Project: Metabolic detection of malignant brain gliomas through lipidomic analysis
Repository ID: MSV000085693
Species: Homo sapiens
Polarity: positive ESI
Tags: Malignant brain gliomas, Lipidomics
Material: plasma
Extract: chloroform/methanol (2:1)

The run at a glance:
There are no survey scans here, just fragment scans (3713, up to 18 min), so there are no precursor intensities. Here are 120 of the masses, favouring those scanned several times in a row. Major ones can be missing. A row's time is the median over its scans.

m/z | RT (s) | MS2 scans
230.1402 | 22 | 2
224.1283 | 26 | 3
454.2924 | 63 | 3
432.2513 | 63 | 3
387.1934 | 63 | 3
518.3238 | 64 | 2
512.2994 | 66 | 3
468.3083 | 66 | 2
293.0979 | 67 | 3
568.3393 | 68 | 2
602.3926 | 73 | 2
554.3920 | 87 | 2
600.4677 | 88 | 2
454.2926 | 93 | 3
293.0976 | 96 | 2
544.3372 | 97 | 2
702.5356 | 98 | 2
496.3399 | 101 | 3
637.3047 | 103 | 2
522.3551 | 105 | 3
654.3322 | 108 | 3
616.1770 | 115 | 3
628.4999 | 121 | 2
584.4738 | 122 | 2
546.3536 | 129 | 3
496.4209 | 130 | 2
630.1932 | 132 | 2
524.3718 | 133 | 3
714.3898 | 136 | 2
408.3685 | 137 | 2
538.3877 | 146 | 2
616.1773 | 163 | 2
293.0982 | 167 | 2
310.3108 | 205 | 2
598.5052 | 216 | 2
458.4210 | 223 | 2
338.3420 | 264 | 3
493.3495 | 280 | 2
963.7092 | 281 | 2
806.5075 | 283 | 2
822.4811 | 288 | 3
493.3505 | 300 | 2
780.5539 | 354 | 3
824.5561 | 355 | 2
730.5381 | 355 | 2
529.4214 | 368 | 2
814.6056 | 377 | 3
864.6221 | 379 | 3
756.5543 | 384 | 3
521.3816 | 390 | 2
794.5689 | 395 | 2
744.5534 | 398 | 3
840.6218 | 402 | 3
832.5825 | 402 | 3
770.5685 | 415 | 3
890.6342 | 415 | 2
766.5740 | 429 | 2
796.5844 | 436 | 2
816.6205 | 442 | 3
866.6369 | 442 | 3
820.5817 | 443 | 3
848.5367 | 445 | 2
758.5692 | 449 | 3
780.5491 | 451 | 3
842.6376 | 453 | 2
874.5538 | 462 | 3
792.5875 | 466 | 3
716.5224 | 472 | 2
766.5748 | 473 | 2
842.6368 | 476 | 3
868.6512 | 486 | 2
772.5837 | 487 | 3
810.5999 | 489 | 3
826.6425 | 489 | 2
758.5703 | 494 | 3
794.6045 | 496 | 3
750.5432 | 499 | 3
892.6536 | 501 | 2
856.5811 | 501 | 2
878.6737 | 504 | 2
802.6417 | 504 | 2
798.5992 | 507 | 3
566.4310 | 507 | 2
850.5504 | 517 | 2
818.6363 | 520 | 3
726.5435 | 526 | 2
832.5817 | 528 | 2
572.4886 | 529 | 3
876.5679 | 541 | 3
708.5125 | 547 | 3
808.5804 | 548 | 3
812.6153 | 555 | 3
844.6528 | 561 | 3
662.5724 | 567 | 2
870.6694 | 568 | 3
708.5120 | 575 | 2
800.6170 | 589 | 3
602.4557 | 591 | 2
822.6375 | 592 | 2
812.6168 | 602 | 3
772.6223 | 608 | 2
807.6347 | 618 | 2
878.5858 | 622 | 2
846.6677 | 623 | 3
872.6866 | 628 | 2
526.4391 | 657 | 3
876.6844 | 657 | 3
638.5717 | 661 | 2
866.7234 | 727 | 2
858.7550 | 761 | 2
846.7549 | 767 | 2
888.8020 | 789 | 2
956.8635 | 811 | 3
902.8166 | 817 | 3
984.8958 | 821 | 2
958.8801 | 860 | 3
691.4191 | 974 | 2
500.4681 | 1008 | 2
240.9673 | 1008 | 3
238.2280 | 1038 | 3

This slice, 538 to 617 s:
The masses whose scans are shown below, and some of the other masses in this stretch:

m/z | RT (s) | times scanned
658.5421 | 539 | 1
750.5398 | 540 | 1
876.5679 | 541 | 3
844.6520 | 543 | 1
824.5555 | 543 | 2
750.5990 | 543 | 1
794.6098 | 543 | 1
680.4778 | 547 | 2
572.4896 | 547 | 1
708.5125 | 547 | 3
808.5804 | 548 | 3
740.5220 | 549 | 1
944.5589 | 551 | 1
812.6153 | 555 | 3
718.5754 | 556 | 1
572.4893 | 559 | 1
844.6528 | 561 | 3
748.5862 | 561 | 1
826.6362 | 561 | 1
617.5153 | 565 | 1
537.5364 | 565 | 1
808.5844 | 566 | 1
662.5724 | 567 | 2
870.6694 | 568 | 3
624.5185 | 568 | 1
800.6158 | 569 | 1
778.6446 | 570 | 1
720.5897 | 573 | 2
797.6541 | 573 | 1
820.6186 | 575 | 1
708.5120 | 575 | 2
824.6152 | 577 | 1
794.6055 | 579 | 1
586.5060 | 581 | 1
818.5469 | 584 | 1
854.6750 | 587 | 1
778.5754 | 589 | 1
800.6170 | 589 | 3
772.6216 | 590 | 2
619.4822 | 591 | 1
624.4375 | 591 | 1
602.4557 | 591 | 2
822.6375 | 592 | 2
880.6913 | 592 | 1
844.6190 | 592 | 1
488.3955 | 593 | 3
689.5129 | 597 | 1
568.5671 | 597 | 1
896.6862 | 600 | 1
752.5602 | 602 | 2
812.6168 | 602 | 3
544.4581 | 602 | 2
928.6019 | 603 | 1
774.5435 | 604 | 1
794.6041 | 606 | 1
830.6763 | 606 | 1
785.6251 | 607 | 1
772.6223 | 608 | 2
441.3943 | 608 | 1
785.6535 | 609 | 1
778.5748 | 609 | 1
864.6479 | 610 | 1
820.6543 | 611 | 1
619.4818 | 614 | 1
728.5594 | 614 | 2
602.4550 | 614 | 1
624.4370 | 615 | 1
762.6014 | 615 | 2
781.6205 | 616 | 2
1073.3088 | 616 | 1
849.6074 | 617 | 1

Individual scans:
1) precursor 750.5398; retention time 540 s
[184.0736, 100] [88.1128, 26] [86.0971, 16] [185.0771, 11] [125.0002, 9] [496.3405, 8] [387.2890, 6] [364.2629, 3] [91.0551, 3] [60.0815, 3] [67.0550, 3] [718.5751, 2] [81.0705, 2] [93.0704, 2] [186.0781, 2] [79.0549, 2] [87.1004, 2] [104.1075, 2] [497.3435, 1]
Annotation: The ion is C41H78NNaO7P+. Class: Glycerophospholipids. Another ion of the same compound would help confirm this.

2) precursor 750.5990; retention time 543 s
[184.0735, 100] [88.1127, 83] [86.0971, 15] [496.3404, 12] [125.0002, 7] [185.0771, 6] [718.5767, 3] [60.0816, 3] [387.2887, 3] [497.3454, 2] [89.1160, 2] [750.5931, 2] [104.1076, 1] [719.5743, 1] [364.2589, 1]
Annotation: Small ions: 88.1127 C5H14N+, 86.0971 C5H12N+. No confident formula. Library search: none.

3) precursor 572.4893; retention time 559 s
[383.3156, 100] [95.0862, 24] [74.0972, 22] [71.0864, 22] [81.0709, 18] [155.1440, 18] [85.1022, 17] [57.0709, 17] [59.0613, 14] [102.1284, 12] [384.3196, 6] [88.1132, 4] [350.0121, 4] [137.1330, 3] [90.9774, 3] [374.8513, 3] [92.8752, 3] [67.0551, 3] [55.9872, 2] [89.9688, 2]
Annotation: The ion is C33H66NO6+. Class: Glycerolipids.

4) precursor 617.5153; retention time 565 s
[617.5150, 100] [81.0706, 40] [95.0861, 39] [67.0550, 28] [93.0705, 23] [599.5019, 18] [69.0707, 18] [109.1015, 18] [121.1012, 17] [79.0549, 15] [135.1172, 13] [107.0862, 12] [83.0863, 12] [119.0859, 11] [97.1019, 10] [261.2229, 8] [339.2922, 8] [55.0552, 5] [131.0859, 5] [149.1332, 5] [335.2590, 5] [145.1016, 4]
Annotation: Level 3: related to DG 36:2, with -H4 (-4.0313 Da). So [M+H]+ of C39H68O5. The link is tentative.

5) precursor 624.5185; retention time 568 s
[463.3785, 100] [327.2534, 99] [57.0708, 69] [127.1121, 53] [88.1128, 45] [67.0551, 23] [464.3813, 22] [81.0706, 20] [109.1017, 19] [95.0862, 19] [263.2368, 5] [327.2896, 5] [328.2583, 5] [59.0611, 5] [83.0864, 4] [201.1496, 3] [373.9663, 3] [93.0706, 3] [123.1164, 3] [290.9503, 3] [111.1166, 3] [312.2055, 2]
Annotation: The ion is C37H70NO6+. Class: Glycerolipids.

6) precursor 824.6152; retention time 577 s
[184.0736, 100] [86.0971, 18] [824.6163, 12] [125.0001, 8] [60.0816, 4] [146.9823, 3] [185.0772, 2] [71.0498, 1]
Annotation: C47H87NO8P+; most likely C47H86NO8P as [M+H]+. No structure assigned. Class: Glycerophospholipids.

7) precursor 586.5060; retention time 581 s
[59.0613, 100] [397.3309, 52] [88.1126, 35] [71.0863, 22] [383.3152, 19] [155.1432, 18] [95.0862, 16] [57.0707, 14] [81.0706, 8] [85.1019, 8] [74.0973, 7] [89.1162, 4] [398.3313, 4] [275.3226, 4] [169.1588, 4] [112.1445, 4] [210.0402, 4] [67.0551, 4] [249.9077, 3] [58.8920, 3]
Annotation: The ion is C34H68NO6+. Class: Glycerolipids.

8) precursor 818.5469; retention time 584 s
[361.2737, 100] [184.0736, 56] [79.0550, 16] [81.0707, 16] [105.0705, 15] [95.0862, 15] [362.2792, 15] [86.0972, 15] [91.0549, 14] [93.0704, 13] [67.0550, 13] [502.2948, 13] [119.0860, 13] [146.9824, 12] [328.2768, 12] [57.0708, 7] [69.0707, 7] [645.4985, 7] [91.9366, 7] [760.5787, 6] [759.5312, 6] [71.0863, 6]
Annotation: Small ions: 105.0705 C8H9+, 95.0862 C7H11+, 86.0972 C5H12N+, 81.0707 C6H9+, 79.0550 C6H7+. No confident formula. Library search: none.

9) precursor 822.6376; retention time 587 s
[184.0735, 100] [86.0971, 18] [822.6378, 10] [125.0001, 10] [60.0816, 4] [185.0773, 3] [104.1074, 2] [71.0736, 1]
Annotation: Level 3: PC O-40:5 | C48H88NO7P | [M+H]+.

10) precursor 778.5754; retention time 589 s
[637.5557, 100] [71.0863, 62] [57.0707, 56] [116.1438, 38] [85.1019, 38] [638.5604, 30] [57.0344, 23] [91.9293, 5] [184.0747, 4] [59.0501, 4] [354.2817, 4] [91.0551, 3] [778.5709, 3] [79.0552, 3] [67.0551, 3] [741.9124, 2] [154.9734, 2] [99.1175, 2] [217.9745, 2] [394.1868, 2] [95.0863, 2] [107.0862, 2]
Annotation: Neutral losses: C2H8NO4P to 637.5557. Ion formula probably C45H81NO7P+.

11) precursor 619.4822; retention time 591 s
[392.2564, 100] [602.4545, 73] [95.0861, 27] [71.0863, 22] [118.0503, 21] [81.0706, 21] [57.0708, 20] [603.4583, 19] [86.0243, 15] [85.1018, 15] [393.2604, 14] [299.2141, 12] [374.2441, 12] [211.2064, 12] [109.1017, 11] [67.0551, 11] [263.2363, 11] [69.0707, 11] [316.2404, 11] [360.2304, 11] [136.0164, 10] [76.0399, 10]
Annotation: Small ions: 118.0503 C4H8NO3+, 95.0861 C7H11+, 81.0706 C6H9+, 71.0863 C5H11+, 57.0708 C4H9+. Formula candidates: C35H63N4O5+, score 0.21. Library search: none.

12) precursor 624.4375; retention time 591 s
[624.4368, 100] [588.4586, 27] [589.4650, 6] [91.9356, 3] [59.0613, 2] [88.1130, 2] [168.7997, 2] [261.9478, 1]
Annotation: Small ions: 88.1130 C5H14N+, 59.0613 C2H7N2+. No confident formula. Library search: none.

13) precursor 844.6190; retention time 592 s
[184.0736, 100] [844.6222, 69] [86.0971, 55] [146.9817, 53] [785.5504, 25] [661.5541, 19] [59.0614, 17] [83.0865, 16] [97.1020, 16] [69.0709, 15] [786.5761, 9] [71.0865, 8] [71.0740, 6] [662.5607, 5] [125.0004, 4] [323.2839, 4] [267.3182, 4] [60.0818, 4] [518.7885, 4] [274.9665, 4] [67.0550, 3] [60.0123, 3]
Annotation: Comes out with scan 9, and the two masses fit one molecule, C48H88NO7P, as [M+H]+ there and [M+Na]+ here. From this scan alone: Neutral losses: C3H9N to 785.5504. Small ions: 97.1020 C7H13+, 86.0971 C5H12N+, 83.0865 C6H11+, 69.0709 C5H9+, 59.0614 C2H7N2+. No confident formula. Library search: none.

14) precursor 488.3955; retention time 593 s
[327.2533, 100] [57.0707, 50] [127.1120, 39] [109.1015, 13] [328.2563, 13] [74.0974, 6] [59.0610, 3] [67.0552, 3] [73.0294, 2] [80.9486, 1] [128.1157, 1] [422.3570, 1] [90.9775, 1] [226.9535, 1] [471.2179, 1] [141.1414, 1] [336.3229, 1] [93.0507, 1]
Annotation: Ion formula probably C27H54NO6+.

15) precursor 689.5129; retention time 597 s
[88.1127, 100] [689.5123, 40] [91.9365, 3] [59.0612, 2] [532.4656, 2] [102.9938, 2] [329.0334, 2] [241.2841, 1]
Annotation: Ion formula probably C43H70NaO5+. Another ion of the same compound would help confirm this. Some main peaks are unassigned, so the spectrum may be mixed.

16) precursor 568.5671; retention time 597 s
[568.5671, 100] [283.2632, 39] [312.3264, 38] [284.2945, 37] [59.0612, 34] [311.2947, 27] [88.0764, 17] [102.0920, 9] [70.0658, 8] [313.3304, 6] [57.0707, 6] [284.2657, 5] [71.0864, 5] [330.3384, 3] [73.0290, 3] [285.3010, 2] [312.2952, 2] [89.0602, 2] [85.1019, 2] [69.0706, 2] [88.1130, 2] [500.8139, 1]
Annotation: The ion is C36H74NO3+.

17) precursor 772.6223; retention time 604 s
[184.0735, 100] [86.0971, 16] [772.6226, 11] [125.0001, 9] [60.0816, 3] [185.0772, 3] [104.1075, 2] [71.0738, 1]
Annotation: ether phosphatidylcholine; PC O-36:2; C44H86NO7P; [M+H]+.

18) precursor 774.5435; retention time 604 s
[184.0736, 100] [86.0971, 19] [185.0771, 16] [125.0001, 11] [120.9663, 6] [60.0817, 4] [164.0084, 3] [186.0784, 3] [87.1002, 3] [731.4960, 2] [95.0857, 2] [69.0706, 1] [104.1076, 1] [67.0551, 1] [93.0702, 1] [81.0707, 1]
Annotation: Ion formula probably C43H78NNaO7P+. Another ion of the same compound would help confirm this.

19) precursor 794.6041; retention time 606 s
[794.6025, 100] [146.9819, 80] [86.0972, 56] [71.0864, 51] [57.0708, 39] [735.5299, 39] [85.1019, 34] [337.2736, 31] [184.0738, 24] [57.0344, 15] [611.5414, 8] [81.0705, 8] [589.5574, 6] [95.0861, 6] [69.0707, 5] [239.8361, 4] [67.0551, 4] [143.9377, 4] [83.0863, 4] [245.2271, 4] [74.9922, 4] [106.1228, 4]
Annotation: Appears at about the same time as scan 17, and together they fit one molecule, C44H86NO7P, as [M+H]+ there and [M+Na]+ here. Lipid PC O-36:2 (C44H86NO7P, [M+Na]+); chains and positions are not fixed. Another ion of the same compound would help confirm this.

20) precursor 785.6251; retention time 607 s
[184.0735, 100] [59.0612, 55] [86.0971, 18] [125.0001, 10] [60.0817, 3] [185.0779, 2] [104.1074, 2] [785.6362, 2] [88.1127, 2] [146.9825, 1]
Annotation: Small ions: 86.0971 C5H12N+, 59.0612 C2H7N2+. No confident formula. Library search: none.

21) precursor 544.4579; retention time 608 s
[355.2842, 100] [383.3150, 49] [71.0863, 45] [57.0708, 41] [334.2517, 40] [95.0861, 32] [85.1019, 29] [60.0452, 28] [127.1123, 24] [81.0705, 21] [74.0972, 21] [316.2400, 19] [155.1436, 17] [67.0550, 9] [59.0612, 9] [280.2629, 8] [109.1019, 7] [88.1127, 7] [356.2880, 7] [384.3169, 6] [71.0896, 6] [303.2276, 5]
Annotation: Small ions: 95.0861 C7H11+, 85.1019 C6H13+, 71.0863 C5H11+, 60.0452 C2H6NO+, 57.0708 C4H9+. No confident formula. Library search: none.

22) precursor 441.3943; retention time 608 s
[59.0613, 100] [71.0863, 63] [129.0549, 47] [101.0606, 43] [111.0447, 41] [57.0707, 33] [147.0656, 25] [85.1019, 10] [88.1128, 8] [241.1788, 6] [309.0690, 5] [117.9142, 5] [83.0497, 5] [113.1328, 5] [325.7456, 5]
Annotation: C27H53O4+; most likely C27H52O4 as [M+H]+. No structure assigned. Class: Fatty Acyls.
Structure candidates for C27H52O4 [M+H]+, most likely first: CCCCCCCCCCCCCOC(=O)CCCCC(=O)OCCCCCCCC (in silico): 0.14; something else: 0.86

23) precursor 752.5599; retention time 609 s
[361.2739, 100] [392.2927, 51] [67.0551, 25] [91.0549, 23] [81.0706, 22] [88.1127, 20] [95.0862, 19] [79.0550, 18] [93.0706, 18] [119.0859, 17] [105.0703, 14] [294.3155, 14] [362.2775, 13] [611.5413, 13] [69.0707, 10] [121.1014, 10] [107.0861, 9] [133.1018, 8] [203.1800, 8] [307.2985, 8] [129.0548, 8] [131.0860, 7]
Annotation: C43H78NO7P, [M+H]+: PE O-38:5 or an isomer (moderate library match). Belongs to ether phosphatidylethanolamine.

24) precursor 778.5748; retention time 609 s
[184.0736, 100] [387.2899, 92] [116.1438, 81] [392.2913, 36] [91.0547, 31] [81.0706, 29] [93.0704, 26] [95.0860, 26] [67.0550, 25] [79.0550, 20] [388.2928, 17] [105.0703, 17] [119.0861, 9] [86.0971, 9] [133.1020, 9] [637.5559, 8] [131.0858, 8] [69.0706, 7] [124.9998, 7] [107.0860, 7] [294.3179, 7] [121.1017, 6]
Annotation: The ion is C45H81NO7P+. Class: Glycerophospholipids. This scan alone may not settle the call.

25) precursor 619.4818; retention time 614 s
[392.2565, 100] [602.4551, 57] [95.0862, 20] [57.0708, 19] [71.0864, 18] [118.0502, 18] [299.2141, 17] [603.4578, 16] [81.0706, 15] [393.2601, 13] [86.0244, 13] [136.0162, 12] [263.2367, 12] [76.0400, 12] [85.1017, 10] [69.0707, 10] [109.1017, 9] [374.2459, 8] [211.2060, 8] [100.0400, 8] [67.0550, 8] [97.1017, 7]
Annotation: Neutral losses: NH3 to 602.4551. Small ions: 118.0502 C4H8NO3+, 95.0862 C7H11+, 81.0706 C6H9+, 71.0864 C5H11+, 57.0708 C4H9+. Formula candidates: C35H63N4O5+, score 0.33. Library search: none.

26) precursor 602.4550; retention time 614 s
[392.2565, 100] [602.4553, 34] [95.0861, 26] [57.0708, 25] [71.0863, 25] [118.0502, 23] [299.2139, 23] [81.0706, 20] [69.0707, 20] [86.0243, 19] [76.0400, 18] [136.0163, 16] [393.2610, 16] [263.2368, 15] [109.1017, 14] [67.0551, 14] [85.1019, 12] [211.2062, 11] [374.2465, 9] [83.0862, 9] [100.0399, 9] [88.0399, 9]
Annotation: Small ions: 118.0502 C4H8NO3+, 95.0861 C7H11+, 81.0706 C6H9+, 71.0863 C5H11+, 57.0708 C4H9+. Formula candidates: C33H65NO6P+, score 0.65. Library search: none.

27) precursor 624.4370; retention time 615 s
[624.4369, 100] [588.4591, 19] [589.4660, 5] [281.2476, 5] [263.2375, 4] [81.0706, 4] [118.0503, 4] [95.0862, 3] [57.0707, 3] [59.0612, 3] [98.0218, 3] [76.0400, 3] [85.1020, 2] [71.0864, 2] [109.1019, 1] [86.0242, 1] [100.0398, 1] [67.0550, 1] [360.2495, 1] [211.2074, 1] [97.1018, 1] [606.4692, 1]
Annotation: Ion formula probably C34H64ClNNaO5+.

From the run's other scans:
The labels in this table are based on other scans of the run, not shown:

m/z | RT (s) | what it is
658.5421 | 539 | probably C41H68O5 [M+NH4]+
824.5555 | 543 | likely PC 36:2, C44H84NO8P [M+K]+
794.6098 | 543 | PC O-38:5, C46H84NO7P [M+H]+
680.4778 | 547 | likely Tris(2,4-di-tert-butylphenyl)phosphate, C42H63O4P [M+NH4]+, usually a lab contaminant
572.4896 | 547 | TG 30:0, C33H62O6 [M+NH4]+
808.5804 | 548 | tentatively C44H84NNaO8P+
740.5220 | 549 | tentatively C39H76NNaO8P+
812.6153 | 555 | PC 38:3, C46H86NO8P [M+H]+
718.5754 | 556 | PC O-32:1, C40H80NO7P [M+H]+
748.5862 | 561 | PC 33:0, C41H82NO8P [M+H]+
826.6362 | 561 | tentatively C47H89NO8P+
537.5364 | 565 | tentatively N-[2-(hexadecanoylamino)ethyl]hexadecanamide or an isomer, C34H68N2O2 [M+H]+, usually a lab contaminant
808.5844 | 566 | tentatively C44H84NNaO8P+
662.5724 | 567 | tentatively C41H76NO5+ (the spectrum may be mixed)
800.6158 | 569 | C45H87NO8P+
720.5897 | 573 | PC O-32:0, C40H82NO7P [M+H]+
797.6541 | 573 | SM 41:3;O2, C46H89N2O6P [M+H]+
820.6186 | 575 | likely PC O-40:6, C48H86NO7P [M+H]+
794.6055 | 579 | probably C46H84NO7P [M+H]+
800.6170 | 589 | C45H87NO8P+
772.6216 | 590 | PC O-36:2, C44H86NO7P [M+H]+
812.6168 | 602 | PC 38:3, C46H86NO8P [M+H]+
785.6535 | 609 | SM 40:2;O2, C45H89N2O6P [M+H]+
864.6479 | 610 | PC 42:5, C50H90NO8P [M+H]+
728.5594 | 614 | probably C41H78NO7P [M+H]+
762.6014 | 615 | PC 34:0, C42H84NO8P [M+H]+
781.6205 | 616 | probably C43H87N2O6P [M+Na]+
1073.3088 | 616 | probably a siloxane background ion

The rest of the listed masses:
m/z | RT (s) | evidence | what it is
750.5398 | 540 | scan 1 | probably C41H78NNaO7P+
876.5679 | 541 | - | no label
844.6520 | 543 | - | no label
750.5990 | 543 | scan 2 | no label
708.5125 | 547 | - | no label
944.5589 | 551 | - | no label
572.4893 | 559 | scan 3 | C33H66NO6+
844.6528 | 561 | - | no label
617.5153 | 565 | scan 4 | probably C39H68O5 [M+H]+
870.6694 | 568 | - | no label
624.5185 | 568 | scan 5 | C37H70NO6+
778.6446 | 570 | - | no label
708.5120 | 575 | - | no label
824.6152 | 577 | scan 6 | probably C47H86NO8P [M+H]+
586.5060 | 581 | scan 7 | C34H68NO6+
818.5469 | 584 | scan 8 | no label
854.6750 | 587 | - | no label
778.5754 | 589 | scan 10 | tentatively C45H81NO7P+
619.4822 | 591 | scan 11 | no label
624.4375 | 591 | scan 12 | no label
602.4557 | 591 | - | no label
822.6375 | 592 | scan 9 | PC O-40:5, C48H88NO7P [M+H]+
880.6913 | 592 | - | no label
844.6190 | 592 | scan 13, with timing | probably [M+Na]+ of the molecule that gives 822.6375 (PC O-40:5)
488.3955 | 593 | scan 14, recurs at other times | tentatively C27H54NO6+ (perhaps background, or a peak's tail)
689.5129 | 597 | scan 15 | tentatively C43H70NaO5+ (the spectrum may be mixed)
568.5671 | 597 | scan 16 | C36H74NO3+
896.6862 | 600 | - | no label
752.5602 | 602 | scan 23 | tentatively PE O-38:5 or an isomer, C43H78NO7P [M+H]+
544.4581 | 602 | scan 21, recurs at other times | no label (perhaps background, or a peak's tail)
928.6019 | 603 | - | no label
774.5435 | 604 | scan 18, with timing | probably [M+Na]+ of the molecule that gives 752.5602 (tentatively PE O-38:5 or an isomer)
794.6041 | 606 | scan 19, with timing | probably [M+Na]+ of the molecule that gives 772.6223 (PC O-36:2)
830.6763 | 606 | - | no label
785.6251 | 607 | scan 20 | no label
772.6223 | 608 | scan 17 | PC O-36:2, C44H86NO7P [M+H]+
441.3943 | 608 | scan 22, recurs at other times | probably C27H52O4 [M+H]+ (perhaps background, or a peak's tail)
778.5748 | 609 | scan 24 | probably C45H81NO7P+
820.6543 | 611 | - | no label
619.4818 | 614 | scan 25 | no label
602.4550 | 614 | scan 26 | no label
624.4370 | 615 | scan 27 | tentatively C34H64ClNNaO5+
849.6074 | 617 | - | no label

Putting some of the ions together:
- At 592 s, 2 masses probably come from one molecule, PC O-40:5 (C48H88NO7P): 822.6375 [M+H]+ and 844.6190 [M+Na]+.
- At 602 s, 2 masses probably come from one molecule, tentatively PE O-38:5 or an isomer (C43H78NO7P): 752.5602 [M+H]+ and 774.5435 [M+Na]+.
- At 608 s, 2 masses probably come from one molecule, PC O-36:2 (C44H86NO7P): 772.6223 [M+H]+ and 794.6041 [M+Na]+.